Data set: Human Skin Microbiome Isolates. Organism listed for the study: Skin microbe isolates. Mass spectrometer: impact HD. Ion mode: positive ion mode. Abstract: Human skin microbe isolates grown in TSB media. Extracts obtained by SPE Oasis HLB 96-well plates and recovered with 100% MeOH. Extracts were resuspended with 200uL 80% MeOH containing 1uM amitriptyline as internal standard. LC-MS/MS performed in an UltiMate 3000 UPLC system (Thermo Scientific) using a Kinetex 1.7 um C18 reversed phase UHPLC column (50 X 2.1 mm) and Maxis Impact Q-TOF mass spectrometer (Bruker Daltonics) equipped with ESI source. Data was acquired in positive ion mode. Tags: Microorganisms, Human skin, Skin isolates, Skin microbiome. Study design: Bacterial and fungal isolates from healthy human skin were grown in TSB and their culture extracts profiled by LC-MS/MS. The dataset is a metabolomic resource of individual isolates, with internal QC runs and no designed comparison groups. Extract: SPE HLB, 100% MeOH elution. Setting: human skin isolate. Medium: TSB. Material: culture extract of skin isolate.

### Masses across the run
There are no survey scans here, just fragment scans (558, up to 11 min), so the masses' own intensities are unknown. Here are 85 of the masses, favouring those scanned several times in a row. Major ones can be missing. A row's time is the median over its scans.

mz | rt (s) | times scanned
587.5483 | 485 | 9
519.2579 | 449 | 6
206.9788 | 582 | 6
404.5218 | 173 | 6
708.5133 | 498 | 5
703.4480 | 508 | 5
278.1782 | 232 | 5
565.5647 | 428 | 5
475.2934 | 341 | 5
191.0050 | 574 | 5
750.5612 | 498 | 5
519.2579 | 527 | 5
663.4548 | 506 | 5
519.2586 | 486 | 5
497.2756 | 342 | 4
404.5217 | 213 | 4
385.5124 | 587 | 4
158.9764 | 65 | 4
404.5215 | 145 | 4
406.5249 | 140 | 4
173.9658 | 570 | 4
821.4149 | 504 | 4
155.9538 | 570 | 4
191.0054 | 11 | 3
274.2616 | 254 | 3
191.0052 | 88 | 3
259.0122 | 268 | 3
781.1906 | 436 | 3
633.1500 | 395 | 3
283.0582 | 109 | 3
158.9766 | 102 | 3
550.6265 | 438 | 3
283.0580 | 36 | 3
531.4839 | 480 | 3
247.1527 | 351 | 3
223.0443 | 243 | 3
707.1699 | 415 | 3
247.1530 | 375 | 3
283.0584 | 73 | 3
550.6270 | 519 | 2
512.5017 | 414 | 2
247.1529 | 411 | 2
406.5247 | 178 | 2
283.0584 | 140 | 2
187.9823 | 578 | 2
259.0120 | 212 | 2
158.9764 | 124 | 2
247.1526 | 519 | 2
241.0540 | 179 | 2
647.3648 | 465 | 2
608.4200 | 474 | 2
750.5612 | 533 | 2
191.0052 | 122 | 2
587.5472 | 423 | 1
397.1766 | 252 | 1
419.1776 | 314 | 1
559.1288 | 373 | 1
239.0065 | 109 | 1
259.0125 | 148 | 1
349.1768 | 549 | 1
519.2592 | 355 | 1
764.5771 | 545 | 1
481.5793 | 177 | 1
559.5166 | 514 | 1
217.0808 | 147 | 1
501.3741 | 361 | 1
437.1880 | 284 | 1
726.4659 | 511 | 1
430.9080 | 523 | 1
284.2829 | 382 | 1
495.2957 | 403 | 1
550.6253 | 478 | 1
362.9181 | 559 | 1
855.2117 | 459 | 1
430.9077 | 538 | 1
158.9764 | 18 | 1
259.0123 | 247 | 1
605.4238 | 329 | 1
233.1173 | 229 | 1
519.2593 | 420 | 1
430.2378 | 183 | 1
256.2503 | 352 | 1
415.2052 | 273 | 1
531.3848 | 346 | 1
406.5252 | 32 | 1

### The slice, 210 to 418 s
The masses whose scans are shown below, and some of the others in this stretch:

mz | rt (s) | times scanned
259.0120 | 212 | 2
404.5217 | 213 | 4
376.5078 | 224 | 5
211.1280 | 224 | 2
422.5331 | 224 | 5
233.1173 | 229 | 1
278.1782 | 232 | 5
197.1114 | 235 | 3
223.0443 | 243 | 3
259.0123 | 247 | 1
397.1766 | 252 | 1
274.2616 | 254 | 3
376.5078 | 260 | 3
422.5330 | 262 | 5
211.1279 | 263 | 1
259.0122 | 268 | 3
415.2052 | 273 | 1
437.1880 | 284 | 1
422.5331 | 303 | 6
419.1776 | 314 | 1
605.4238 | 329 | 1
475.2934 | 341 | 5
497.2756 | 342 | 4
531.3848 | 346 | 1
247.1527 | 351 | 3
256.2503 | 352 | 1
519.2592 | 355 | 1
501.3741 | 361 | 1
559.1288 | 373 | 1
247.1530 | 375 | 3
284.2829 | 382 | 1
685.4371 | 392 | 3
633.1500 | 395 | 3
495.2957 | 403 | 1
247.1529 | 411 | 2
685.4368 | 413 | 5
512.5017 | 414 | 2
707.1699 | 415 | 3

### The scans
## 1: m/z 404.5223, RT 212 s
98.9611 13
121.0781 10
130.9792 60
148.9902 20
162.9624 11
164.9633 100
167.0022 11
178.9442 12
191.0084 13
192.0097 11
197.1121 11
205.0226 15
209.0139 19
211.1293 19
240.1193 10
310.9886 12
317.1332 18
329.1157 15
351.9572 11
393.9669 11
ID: Reads as inorganic or metal-containing ion. This scan alone may not settle the call. (p = 0.77)

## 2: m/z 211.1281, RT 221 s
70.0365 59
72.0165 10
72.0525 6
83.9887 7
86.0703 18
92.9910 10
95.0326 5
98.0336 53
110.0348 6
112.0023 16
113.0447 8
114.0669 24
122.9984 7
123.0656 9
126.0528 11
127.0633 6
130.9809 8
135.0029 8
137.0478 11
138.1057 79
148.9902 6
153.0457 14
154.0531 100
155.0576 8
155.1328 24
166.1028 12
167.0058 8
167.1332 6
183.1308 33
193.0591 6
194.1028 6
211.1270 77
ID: Unassigned.

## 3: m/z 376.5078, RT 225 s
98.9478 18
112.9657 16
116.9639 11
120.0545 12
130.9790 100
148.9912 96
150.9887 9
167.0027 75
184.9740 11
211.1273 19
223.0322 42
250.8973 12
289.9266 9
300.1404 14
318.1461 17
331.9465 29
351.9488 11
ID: Reads as inorganic or metal-containing ion. This scan alone may not settle the call. (p = 0.78)

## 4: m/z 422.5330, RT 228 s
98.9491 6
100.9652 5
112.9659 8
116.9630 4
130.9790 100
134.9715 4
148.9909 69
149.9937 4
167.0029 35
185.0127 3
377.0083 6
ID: Reads as inorganic or metal-containing ion. (p = 0.80)

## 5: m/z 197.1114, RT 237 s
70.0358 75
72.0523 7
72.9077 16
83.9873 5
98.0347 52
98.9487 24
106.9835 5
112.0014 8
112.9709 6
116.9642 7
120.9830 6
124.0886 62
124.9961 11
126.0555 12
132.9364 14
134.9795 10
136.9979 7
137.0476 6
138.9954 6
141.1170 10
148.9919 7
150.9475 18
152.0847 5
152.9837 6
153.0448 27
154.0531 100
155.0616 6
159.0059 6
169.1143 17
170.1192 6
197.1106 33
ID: No confident match or formula.

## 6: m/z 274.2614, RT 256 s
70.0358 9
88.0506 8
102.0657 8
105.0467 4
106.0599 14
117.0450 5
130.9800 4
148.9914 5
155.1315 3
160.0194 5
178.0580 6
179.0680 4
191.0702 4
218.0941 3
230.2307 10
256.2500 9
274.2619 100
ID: Neutral losses: H2O to 256.2500.

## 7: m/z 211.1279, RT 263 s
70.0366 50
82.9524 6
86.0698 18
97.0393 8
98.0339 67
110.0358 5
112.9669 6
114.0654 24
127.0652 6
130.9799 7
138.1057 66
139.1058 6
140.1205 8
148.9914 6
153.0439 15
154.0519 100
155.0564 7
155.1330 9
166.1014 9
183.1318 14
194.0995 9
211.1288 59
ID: Neutral losses: CO to 183.1318.

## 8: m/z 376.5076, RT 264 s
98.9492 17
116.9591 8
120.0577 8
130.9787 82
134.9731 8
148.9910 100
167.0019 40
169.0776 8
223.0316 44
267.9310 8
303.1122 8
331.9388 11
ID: Reads as inorganic or metal-containing ion. This scan alone may not settle the call. (p = 0.78)

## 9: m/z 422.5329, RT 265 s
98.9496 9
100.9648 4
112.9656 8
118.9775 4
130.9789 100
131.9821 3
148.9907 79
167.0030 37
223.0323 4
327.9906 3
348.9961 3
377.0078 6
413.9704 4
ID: Reads as inorganic or metal-containing ion. (p = 0.80)

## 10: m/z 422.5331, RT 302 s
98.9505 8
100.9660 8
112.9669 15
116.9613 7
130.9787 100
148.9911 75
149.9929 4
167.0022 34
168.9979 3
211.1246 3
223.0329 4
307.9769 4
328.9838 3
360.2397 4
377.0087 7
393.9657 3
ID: Reads as inorganic or metal-containing ion. (p = 0.80)

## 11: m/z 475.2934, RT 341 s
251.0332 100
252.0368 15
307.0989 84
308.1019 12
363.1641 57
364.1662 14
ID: Tentative composition C26H35N8O+. Another ion of the same compound would help confirm this.

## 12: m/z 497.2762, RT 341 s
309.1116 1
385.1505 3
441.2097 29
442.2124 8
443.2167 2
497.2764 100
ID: Tentative composition C26H34N8NaO+. This scan alone may not settle the call.

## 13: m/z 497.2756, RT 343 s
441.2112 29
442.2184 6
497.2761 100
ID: Tentative composition C26H34N8NaO+. This scan alone may not settle the call. (p = 0.78).
Assigned peaks: 497.2761 C26H34N8NaO+ (precursor); 441.2112 C22H26N8NaO+ (loss of C4H8)

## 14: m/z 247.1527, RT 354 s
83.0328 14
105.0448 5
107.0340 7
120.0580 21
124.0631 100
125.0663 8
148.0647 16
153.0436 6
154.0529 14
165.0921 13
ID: Unknown.

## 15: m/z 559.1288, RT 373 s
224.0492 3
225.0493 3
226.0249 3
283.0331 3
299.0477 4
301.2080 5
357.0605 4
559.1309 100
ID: Tentative composition C26H25ClN6NaO3S+. This scan alone may not settle the call. (p = 0.68).
Chance of each structure for C26H25ClN6O3S [M+Na]+: 0.08 N#CCCN(C1CCCC1)S(=O)(=O)c1ccc(Nc2ncc3c(n2)-c2ccc(Cl)cc2NC(=O)C3)cc1; 0.03 [C-]#[N+]CCN(C1CCCC1)S(=O)(=O)c1ccc(Nc2ncc3c(n2)-c2ccc(Cl)cc2NC(=O)C3)cc1; 0.89 other

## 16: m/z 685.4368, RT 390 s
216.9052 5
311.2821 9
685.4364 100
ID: The ion is C42H63NaO4P+. Another ion of the same compound would help confirm this.

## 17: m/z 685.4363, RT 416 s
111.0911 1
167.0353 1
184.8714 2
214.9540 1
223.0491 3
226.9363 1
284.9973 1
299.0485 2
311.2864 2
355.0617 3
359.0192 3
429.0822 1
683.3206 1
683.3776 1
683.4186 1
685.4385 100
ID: The ion is C42H63NaO4P+. Another ion of the same compound would help confirm this.

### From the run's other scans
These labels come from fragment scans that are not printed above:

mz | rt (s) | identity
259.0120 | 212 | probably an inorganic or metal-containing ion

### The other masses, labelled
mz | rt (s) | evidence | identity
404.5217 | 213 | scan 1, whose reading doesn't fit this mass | unknown
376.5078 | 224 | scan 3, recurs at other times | probably an inorganic or metal-containing ion (perhaps background, or a peak's tail)
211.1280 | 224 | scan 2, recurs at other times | unknown (perhaps background, or a peak's tail)
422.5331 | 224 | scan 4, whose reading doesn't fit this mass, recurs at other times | unknown (perhaps background, or a peak's tail)
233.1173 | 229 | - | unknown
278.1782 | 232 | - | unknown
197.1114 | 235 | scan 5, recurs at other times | unknown (perhaps background, or a peak's tail)
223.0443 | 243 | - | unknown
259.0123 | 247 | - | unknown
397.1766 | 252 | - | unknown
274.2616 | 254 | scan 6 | unknown
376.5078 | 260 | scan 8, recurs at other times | probably an inorganic or metal-containing ion (perhaps background, or a peak's tail)
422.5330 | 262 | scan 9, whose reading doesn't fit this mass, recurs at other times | unknown (perhaps background, or a peak's tail)
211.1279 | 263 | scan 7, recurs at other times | unknown (perhaps background, or a peak's tail)
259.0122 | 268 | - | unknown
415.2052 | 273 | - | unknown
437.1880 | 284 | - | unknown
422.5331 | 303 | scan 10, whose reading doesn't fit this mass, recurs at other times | unknown (perhaps background, or a peak's tail)
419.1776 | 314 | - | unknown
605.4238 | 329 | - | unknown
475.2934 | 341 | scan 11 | tentatively C26H35N8O+
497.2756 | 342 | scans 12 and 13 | tentatively C26H34N8NaO+
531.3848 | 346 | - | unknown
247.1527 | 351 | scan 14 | unknown
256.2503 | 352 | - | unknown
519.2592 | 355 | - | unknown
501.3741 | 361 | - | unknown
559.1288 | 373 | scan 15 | tentatively C26H25ClN6NaO3S+
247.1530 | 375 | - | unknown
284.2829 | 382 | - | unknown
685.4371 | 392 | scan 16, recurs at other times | probably C42H63NaO4P+ (perhaps background, or a peak's tail)
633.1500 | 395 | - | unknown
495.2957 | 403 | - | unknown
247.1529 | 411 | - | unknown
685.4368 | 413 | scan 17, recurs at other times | probably C42H63NaO4P+ (perhaps background, or a peak's tail)
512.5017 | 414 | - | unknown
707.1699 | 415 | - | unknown